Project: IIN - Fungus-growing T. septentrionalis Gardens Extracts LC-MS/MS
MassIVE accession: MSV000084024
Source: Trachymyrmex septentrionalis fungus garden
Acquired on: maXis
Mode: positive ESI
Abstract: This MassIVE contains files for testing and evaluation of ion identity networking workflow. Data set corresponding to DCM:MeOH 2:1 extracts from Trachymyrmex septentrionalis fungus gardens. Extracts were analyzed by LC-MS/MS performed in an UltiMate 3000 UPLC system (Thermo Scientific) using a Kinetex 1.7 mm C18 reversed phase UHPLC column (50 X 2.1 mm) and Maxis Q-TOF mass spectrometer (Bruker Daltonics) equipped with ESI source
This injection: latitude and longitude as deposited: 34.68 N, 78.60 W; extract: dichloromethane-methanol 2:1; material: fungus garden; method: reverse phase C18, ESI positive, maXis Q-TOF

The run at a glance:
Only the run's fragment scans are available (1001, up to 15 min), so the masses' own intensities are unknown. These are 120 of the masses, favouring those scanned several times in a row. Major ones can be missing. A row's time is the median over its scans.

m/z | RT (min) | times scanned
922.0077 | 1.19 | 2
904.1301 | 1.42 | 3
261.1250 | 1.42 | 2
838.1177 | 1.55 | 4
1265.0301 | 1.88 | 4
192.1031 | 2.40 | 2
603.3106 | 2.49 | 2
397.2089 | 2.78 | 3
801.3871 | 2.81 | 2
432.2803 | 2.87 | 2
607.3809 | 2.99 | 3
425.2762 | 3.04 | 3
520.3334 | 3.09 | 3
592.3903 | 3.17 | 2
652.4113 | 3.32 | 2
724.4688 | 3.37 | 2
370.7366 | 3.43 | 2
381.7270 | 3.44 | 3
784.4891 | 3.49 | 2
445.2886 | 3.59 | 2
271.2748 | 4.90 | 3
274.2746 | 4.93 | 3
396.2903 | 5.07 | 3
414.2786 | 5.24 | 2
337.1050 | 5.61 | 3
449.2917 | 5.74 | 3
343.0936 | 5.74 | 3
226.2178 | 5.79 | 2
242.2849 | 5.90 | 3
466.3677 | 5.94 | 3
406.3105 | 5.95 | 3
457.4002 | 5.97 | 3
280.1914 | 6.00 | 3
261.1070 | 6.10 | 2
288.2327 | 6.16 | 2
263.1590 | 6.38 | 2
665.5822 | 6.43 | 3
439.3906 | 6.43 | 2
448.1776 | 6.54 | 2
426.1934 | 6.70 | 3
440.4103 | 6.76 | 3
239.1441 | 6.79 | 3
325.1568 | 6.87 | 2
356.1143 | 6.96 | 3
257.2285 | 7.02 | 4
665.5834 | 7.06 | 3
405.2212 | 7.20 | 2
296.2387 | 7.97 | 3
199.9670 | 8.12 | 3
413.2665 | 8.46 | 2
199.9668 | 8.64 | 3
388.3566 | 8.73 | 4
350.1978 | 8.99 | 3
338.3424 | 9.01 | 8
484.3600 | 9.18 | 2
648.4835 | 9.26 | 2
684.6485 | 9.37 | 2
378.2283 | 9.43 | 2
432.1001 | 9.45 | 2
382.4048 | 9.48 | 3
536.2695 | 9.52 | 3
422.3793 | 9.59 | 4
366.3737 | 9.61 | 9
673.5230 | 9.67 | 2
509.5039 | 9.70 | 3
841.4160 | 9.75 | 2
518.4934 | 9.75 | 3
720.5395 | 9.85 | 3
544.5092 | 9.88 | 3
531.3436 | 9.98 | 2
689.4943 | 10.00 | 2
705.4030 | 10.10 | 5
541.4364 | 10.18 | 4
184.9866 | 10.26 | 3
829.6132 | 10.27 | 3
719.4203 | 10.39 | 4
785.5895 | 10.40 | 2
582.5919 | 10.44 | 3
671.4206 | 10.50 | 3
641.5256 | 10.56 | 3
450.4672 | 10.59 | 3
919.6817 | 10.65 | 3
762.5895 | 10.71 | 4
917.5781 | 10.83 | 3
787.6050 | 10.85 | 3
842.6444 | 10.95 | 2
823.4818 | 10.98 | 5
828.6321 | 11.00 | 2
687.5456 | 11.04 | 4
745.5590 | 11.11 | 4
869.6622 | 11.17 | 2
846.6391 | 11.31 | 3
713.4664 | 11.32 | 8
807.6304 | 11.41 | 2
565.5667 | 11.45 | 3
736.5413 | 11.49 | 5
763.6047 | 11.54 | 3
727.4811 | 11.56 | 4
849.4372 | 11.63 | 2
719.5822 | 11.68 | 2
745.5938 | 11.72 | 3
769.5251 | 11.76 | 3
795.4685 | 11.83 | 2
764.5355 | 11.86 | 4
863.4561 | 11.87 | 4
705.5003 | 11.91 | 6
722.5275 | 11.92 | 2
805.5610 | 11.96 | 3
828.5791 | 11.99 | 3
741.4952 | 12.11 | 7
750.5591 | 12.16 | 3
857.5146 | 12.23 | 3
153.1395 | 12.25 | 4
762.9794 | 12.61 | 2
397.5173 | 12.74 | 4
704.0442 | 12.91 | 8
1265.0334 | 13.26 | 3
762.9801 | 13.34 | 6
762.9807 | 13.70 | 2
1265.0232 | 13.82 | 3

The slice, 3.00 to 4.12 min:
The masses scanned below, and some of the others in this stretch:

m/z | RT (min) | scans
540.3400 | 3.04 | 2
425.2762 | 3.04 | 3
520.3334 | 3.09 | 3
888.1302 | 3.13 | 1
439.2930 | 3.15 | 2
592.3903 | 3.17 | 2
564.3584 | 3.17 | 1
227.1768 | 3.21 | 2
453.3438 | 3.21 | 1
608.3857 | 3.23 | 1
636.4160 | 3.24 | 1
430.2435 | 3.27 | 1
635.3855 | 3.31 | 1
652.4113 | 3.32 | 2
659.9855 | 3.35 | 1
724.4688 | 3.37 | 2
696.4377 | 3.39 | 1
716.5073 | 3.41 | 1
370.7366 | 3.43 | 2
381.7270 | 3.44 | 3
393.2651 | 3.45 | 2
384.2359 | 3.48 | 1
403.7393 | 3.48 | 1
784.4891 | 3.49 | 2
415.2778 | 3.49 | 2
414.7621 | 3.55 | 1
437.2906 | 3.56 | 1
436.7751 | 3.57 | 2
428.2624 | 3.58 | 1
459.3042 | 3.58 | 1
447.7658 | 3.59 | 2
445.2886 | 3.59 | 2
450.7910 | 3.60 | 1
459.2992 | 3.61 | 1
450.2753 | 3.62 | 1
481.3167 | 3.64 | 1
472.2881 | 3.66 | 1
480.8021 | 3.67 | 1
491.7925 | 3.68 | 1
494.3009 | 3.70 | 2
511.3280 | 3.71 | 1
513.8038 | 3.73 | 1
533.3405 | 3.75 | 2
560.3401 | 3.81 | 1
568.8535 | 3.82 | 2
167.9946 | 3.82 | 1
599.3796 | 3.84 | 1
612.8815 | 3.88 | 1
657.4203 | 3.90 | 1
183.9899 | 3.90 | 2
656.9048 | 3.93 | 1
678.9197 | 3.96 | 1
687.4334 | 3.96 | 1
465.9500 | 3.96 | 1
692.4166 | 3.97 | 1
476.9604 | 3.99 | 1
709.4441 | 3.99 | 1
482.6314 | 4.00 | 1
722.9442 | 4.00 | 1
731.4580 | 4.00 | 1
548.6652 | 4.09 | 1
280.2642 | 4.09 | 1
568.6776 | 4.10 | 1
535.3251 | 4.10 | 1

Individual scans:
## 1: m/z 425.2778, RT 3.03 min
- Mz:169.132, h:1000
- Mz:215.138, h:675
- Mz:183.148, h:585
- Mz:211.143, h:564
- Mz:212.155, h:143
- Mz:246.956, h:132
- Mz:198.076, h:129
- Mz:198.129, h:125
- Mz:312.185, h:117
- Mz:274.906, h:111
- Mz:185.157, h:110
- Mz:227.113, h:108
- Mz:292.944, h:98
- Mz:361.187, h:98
Ion C21H37N4O5+, likely [M+H]+ of C21H36N4O5; structure open. A better scan would help confirm this. Confidence 0.93.
Peaks: 169.132 = C9H17N2O+; 183.148 = C10H19N2O+; 198.076 = C9H12NO4+; 198.129 = C14H16N+; 211.143 = C11H19N2O2+; 215.138 = C10H19N2O3+; 227.113 = C9H15N4O3+
Ranked candidates for C21H36N4O5 [M+H]+: CC(C)CC(N)C(=O)N1CCCC1C(=O)NC(C(=O)N1CCCC1C(=O)O)C(C)C (in silico): 0.13; CCC(C)C(N)C(=O)N1CCCC1C(=O)NC(C(=O)N1CCCC1C(=O)O)C(C)C (in silico): 0.04; not listed: 0.83

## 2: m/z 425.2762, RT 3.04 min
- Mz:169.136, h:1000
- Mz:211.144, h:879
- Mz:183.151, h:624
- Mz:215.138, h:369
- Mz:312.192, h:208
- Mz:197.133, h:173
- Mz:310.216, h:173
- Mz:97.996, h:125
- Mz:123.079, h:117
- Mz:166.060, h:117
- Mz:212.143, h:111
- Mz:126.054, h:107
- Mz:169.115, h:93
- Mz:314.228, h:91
Ion C21H37N4O5+, likely [M+H]+ of C21H36N4O5; structure open. Confidence 0.92.
Peaks: 123.079 = C8H11O+; 126.054 = C6H8NO2+; 166.060 = C7H8N3O2+; 197.133 = C15H17+; 211.144 = C11H19N2O2+; 212.143 = C15H18N+; 215.138 = C10H19N2O3+; 312.192 = C15H26N3O4+
Ranked candidates for C21H36N4O5 [M+H]+: CC(C)CC(N)C(=O)N1CCCC1C(=O)NC(C(=O)N1CCCC1C(=O)O)C(C)C (in silico): 0.14; CCC(C)C(N)C(=O)N1CCCC1C(=O)NC(C(=O)N1CCCC1C(=O)O)C(C)C (in silico): 0.04; not listed: 0.82

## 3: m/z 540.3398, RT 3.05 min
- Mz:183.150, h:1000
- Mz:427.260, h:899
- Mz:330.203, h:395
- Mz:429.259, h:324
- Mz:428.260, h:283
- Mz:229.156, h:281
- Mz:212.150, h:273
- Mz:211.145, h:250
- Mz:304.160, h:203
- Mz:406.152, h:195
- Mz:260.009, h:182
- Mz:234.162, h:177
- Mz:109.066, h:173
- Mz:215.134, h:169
Best ion formula, uncertain: C26H46N5O7+. Confidence 0.57.
Peaks: 109.066 = C7H9O+; 183.150 = C10H19N2O+; 211.145 = C11H19N2O2+; 212.150 = C9H18N5O+; 229.156 = C11H21N2O3+; 304.160 = C11H22N5O5+; 330.203 = C15H28N3O5+; 427.260 = C25H35N2O4+; 429.259 = C21H37N2O7+
Ranked candidates for C26H45N5O7 [M+H]+: CCC(C)C(N)C(=O)N1CCCC1C(=O)N1CCCC1C(=O)NC(CC(C)C)C(=O)NC(C(=O)O)C(C)O: 0.18; not listed: 0.82

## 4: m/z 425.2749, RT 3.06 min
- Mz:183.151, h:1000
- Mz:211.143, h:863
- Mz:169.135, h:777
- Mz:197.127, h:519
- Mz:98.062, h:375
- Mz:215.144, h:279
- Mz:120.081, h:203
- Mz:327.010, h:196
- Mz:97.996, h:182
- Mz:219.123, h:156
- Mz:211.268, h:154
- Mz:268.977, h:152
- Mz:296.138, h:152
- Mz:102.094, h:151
Best ion formula, uncertain: C21H37N4O5+. Confidence 0.56.
Peaks: 120.081 = C8H10N+; 183.151 = C10H19N2O+; 197.127 = C10H17N2O2+; 211.143 = C11H19N2O2+; 215.144 = C15H19O+

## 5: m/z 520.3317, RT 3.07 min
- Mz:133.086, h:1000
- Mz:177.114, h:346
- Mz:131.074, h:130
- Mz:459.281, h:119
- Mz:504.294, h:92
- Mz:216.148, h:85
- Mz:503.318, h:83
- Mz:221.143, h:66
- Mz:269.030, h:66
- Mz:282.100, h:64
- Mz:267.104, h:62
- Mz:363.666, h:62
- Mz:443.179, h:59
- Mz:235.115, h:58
Ion formula C22H50NO12+; adduct and structure open. Confidence 0.92. Likely class: Organooxygen compounds.
Peaks: 133.086 = C6H13O3+; 235.115 = C10H19O6+; 459.281 = C20H43O11+

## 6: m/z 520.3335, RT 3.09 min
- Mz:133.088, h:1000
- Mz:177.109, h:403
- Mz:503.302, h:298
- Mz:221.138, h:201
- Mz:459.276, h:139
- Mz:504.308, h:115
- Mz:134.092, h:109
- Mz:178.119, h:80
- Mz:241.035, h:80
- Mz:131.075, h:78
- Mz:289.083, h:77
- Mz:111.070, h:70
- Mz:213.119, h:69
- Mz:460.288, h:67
Best ion formula, uncertain: C22H50NO12+. Confidence 0.74. Likely class: Organooxygen compounds.
Peaks: 221.138 = C10H21O5+; 459.276 = C20H43O11+; 503.302 = C22H47O12+

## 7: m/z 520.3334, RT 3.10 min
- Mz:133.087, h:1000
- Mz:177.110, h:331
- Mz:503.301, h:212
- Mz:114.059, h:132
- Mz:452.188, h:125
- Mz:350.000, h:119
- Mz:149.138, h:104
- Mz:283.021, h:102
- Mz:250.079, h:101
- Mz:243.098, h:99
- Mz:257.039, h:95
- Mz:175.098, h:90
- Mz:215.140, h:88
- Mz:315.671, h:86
[M+NH4]+ of C22H46O12, probably undecaethylene glycol, OCCOCCOCCOCCOCCOCCOCCOCCOCCOCCOCCO.

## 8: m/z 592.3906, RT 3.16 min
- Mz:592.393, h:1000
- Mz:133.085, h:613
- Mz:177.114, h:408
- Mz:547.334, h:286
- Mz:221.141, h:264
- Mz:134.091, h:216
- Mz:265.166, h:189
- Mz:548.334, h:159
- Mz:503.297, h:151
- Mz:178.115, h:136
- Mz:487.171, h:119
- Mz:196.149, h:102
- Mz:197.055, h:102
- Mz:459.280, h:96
Neutral losses: C2H7N to 547.334.

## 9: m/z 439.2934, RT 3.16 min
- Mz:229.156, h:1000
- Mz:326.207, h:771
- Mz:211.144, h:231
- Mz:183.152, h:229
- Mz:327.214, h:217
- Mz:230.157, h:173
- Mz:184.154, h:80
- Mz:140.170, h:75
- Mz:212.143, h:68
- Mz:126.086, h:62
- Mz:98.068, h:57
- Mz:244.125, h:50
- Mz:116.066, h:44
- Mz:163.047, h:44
Ion C22H39N4O5+, likely [M+H]+ of C22H38N4O5; structure open. Confidence 0.95. Likely class: Polypeptides.
Peaks: 211.144 = C11H19N2O2+; 212.143 = C15H18N+; 229.156 = C11H21N2O3+; 326.207 = C16H28N3O4+; 327.214 = C18H31O5+
Ranked candidates for C22H38N4O5 [M+H]+: CC(C)CC(N)C(=O)N1CCCC1C(=O)N1CCCC1C(=O)NC(CC(C)C)C(=O)O: 0.09; CCC(C)C(N)C(=O)N1CCCC1C(=O)N1CCCC1C(=O)NC(CC(C)C)C(=O)O (in silico): 0.07; CCC(C)C(NC(=O)C1CCCN1C(=O)C1CCCN1C(=O)C(N)CC(C)C)C(=O)O (in silico): 0.04; CCC(C)C(N)C(=O)N1CCCC1C(=O)N1CCCC1C(=O)NC(C(=O)O)C(C)CC (in silico): 0.04; not listed: 0.76

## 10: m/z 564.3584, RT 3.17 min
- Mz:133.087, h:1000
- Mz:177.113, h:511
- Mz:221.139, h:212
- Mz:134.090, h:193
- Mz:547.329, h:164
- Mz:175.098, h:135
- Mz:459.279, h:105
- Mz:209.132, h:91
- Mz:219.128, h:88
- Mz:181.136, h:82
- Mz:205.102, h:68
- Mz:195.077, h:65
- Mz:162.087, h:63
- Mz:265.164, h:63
[M+NH4]+ of C24H50O13, probably dodecaethylene glycol, OCCOCCOCCOCCOCCOCCOCCOCCOCCOCCOCCOCCO. Confidence 0.75. Likely class: Organooxygen compounds.
Peaks: 133.087 = C6H13O3+ (*CCOCCOCCO); 175.098 = C8H15O4+; 177.113 = C8H17O4+ (*CCOCCOCCOCCO); 205.102 = C16H13+; 209.132 = C16H17+; 221.139 = C10H21O5+ (*CCOCCOCCOCCOCCO); 265.164 = C12H25O6+ (*CCOCCOCCOCCOCCOCCO); 459.279 = C20H43O11+ (*OCCOCCOCCOCCOCCOCCOCCOCCOCCOCCO); 547.329 = C24H51O13+
Ranked candidates for C24H50O13 [M+NH4]+: dodecaethylene glycol, OCCOCCOCCOCCOCCOCCOCCOCCOCCOCCOCCOCCO: 0.75; not listed: 0.25

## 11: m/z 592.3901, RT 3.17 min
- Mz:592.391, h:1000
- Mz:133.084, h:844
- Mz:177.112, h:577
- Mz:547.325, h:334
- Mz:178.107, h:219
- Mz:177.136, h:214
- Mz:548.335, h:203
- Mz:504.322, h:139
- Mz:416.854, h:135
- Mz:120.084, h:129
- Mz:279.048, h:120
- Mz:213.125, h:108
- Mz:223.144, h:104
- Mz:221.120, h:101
No confident match or formula.

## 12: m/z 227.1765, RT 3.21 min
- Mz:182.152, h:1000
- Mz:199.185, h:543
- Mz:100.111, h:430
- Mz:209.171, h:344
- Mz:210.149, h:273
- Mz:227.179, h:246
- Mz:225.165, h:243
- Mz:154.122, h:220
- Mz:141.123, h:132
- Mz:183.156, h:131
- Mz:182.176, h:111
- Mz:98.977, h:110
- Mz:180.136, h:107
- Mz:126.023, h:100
[M+H]+ of C12H22N2O2; best candidate, uncertain: 1,8-diazacyclotetradecane-2,7-dione, O=C1CCCCC(=O)NCCCCCCN1. A better scan would help confirm this. Confidence 0.53.
Peaks: 100.111 = C6H14N+; 154.122 = C9H16NO+; 182.152 = C11H20NO+; 210.149 = C12H20NO2+
Ranked candidates for C12H22N2O2 [M+H]+: 1,8-diazacyclotetradecane-2,7-dione, O=C1CCCCC(=O)NCCCCCCN1: 0.53; not listed: 0.47

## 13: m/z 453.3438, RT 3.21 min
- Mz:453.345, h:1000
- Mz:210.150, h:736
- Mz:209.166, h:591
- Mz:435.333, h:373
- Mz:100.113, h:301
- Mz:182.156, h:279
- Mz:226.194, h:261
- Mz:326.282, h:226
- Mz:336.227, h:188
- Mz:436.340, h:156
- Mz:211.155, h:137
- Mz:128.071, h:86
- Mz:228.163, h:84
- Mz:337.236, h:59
Comes out with scan 12, and together they fit one molecule, C12H22N2O2, as [M+H]+ there and [2M+H]+ here. That would make the ion C24H45N4O4+.
Peaks: 100.113 = C6H14N+; 128.071 = C6H10NO2+; 209.166 = C12H21N2O+; 210.150 = C12H20NO2+; 336.227 = C18H30N3O3+; 435.333 = C24H43N4O3+; 453.345 = C24H45N4O4+ precursor

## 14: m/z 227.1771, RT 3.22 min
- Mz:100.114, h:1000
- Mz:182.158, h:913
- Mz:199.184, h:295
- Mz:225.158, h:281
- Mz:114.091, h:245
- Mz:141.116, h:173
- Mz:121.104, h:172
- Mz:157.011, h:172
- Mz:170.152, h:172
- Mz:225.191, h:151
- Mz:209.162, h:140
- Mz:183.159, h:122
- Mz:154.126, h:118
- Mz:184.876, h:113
Ion formula C12H23N2O2+; adduct and structure open. A better scan would help confirm this. Some main peaks are unassigned, so the spectrum may be mixed.

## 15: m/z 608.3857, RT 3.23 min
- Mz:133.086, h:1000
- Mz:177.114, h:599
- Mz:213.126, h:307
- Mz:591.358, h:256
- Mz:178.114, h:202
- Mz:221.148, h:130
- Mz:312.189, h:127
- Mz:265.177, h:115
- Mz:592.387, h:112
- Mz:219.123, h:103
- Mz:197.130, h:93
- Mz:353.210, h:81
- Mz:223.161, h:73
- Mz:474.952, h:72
Best ion formula, uncertain: C26H58NO14+. Confidence 0.86. Likely class: Organooxygen compounds.
Peaks: 133.086 = C6H13O3+; 213.126 = C15H17O+; 219.123 = C10H19O5+; 591.358 = C26H55O14+

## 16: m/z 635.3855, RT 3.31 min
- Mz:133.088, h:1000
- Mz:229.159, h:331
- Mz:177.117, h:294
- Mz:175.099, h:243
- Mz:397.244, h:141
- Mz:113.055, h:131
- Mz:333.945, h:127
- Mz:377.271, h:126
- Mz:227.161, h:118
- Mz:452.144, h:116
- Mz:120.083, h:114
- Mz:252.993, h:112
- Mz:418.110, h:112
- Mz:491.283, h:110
Best ion formula, uncertain: C28H59O15+. This ion alone may not settle the call. Some main peaks are unassigned, so the spectrum may be mixed.

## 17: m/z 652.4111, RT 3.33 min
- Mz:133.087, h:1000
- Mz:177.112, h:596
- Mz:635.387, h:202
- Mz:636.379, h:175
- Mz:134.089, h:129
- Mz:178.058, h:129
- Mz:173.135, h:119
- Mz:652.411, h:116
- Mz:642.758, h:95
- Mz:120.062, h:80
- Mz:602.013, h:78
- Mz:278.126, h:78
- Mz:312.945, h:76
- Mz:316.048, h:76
[M+NH4]+ of C28H58O15, probably HO-PEG14-OH, OCCOCCOCCOCCOCCOCCOCCOCCOCCOCCOCCOCCOCCOCCO. Confidence 0.85. Likely class: Organooxygen compounds.
Peaks: 133.087 = C6H13O3+ (*CCOCCOCCO); 177.112 = C8H17O4+ (*CCOCCOCCOCCO); 278.126 = C11H20NO7+; 635.387 = C28H59O15+; 636.379 = C27H58NO15+; 652.411 = C28H62NO15+ precursor
Ranked candidates for C28H58O15 [M+NH4]+: HO-PEG14-OH, OCCOCCOCCOCCOCCOCCOCCOCCOCCOCCOCCOCCOCCOCCO: 0.85; not listed: 0.15

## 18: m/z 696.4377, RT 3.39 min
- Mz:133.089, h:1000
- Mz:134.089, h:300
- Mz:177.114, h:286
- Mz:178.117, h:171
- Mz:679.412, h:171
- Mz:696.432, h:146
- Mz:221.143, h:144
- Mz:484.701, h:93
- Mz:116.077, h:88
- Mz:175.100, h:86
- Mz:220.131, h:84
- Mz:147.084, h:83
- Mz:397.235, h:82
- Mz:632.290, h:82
Best ion formula, uncertain: C30H66NO16+. Confidence 0.78. Likely class: Organooxygen compounds.
Peaks: 679.412 = C30H63O16+; 696.432 = C30H66NO16+ precursor

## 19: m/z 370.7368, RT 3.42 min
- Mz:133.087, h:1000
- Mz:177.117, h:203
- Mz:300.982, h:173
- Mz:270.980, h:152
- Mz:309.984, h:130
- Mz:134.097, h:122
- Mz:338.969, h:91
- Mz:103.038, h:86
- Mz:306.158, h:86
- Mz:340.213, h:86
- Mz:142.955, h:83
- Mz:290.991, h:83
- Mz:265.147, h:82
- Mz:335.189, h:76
Small ions: 134.097 C9H12N+, 103.038 C4H7O3+.

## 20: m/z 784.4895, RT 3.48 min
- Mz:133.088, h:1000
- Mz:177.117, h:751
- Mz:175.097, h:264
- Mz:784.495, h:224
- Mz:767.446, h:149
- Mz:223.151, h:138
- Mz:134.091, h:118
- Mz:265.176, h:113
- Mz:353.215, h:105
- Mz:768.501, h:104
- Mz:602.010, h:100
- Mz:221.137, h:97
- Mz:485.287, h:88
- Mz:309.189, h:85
Best ion formula, uncertain: C34H74NO18+.

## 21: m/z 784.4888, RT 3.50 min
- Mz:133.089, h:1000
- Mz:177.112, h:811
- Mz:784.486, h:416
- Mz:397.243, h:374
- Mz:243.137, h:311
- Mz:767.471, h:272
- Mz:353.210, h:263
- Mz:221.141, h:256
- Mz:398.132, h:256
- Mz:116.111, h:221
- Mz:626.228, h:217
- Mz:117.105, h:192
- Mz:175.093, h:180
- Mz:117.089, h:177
Best ion formula, uncertain: C34H74NO18+. Confidence 0.74.
Peaks: 177.112 = C8H17O4+; 243.137 = C16H19O2+; 353.210 = C23H29O3+; 397.243 = C18H37O9+; 398.132 = C14H24NO12+; 784.486 = C34H74NO18+ precursor

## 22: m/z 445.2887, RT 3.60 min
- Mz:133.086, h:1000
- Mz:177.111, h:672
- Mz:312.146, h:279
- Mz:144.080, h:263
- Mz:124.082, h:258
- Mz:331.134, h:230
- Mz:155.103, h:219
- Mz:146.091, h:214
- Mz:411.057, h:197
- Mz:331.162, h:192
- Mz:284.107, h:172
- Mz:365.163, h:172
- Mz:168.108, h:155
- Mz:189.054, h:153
Small ions: 146.091 C5H12N3O2+.

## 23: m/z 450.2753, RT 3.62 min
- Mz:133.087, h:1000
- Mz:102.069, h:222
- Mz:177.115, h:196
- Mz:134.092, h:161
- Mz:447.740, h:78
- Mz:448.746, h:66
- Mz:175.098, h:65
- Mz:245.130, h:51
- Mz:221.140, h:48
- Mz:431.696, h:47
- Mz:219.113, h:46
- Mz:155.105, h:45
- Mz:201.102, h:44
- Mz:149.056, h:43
Ranked ion formulas (unconfirmed): C27H36N3O3+, score 0.13.

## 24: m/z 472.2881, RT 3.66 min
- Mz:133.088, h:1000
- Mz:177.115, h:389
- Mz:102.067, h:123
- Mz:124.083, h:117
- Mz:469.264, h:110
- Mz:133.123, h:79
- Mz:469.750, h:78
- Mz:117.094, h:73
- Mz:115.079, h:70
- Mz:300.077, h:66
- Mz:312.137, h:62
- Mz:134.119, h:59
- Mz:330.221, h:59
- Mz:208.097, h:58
Small ions: 134.119 C6H16NO2+, 133.123 C7H17O2+.

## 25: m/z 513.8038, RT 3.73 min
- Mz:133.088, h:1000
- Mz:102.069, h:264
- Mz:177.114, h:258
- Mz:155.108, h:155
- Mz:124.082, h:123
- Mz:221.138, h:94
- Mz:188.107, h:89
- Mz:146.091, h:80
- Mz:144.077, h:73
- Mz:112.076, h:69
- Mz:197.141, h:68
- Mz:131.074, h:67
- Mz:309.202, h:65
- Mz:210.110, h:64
Small ions: 155.108 C9H15O2+, 146.091 C5H12N3O2+.

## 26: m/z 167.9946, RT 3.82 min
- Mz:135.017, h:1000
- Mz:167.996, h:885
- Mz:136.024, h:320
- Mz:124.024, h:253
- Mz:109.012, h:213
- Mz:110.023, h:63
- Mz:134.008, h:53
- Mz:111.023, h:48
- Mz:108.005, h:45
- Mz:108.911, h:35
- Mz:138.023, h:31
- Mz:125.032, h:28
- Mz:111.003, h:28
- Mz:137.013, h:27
Ranked ion formulas (unconfirmed): C3H6NO5S+, score 0.43.

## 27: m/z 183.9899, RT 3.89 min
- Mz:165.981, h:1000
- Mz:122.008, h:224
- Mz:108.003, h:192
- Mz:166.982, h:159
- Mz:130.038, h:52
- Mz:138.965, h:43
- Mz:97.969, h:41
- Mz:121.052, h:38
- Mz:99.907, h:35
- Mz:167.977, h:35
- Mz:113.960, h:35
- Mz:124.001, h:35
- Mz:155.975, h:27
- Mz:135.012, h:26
Best ion formula, uncertain: C7H6NOS2+. This spectrum alone may not be enough to confirm it.

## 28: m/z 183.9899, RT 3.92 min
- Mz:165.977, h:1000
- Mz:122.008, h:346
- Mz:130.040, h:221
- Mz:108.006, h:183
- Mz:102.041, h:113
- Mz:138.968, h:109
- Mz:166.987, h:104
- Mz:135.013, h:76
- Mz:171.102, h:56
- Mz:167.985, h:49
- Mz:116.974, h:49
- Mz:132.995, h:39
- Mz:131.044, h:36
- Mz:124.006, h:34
Ion C7H6NOS2+, likely [M+H]+ of C7H5NOS2; structure open. A better scan would help confirm this. Confidence 0.86.
Peaks: 165.977 = C7H4NS2+
Ranked candidates for C7H5NOS2 [M+H]+: 2-hydroxysulfanyl-1,3-benzothiazole, OSc1nc2ccccc2s1: 0.47; not listed: 0.53

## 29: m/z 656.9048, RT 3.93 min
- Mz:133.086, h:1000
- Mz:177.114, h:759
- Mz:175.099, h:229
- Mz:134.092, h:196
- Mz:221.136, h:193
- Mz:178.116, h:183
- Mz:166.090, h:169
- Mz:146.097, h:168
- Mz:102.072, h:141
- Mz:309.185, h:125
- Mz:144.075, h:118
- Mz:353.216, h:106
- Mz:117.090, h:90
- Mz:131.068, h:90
Small ions: 146.097 C10H12N+, 144.075 C5H10N3O2+.

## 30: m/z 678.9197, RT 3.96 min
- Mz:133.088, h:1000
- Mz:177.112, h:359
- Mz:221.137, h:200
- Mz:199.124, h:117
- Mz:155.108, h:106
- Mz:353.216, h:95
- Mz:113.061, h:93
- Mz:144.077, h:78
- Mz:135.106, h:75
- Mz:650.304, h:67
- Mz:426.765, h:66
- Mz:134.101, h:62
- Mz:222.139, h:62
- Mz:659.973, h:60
Small ions: 155.108 C9H15O2+, 113.061 C6H9O2+.

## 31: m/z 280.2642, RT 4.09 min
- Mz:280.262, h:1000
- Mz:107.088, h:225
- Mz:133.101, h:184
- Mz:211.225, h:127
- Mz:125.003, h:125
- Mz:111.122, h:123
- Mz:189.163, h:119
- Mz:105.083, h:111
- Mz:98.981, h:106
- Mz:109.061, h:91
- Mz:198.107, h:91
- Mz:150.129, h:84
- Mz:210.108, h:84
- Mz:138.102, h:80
Best ion formula, uncertain: C18H34NO+. A better scan would help confirm this.

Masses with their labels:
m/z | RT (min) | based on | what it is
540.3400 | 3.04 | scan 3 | tentatively C26H46N5O7+
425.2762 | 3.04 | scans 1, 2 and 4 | probably C21H36N4O5 [M+H]+
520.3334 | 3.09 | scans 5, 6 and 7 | likely undecaethylene glycol, C22H46O12 [M+NH4]+, usually a lab contaminant
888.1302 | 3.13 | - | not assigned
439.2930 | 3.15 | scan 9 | probably C22H38N4O5 [M+H]+
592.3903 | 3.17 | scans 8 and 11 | not assigned
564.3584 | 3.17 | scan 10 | likely dodecaethylene glycol, C24H50O13 [M+NH4]+, usually a lab contaminant
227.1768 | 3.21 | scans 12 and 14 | tentatively 1,8-diazacyclotetradecane-2,7-dione, C12H22N2O2 [M+H]+, usually a lab contaminant
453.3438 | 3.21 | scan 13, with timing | probably [2M+H]+ of the molecule that gives 227.1768 (tentatively 1,8-diazacyclotetradecane-2,7-dione), usually a lab contaminant
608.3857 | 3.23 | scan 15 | tentatively C26H58NO14+, in a PEG-type series, so probably a contaminant
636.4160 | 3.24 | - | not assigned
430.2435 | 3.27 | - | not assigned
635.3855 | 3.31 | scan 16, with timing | probably [M+H]+ of the molecule that gives 652.4113 (likely HO-PEG14-OH), usually a lab contaminant
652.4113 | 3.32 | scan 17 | likely HO-PEG14-OH, C28H58O15 [M+NH4]+, usually a lab contaminant
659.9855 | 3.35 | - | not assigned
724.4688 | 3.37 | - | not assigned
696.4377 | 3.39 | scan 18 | tentatively C30H66NO16+, in a PEG-type series, so probably a contaminant
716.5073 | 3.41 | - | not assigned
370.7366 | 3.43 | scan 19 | not assigned
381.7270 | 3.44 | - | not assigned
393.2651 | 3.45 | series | probably an ethoxylated polymer, one of a series 44.026 Da apart in neutral mass
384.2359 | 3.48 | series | probably an ethoxylated polymer, one of a series 44.026 Da apart in neutral mass
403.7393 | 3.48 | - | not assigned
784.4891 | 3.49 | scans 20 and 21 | tentatively C34H74NO18+
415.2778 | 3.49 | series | probably an ethoxylated polymer, one of a series 44.026 Da apart in neutral mass
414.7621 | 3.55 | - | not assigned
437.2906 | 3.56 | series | probably an ethoxylated polymer, one of a series 44.026 Da apart in neutral mass
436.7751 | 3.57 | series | probably an ethoxylated polymer, one of a series 44.026 Da apart in neutral mass
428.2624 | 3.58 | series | probably an ethoxylated polymer, one of a series 44.026 Da apart in neutral mass
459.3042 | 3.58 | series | probably an ethoxylated polymer, one of a series 44.026 Da apart in neutral mass
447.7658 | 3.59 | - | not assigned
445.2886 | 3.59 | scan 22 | not assigned
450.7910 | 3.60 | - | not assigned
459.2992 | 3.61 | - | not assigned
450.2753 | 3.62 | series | probably an ethoxylated polymer, one of a series 44.026 Da apart in neutral mass
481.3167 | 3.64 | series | probably an ethoxylated polymer, one of a series 44.026 Da apart in neutral mass
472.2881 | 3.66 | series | probably an ethoxylated polymer, one of a series 44.026 Da apart in neutral mass
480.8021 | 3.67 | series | probably an ethoxylated polymer, one of a series 44.026 Da apart in neutral mass
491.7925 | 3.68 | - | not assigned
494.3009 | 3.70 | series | probably an ethoxylated polymer, one of a series 44.026 Da apart in neutral mass
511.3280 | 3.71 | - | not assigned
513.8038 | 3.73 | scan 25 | not assigned
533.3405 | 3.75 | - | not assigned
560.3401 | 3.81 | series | probably an ethoxylated polymer, one of a series 44.026 Da apart in neutral mass
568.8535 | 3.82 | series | probably an ethoxylated polymer, one of a series 44.026 Da apart in neutral mass
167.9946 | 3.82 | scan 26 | not assigned
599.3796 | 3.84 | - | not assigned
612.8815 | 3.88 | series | probably an ethoxylated polymer, one of a series 44.026 Da apart in neutral mass
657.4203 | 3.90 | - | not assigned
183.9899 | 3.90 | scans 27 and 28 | probably C7H5NOS2 [M+H]+
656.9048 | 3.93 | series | probably an ethoxylated polymer, one of a series 44.026 Da apart in neutral mass
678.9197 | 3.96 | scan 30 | not assigned
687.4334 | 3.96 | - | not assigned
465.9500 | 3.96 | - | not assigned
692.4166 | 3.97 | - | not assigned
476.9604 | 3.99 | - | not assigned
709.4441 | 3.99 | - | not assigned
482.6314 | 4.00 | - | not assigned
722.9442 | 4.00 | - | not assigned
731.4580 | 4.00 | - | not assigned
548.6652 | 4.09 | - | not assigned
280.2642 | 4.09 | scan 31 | tentatively C18H34NO+
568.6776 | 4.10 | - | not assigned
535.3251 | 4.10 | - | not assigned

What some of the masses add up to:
- At 3.21 min, 2 masses probably come from one molecule, tentatively 1,8-diazacyclotetradecane-2,7-dione (C12H22N2O2), usually a lab contaminant: 227.1768 [M+H]+ and 453.3438 [2M+H]+.
- At 3.32 min, 2 masses probably come from one molecule, likely HO-PEG14-OH (C28H58O15), usually a lab contaminant: 652.4113 [M+NH4]+ and 635.3855 [M+H]+.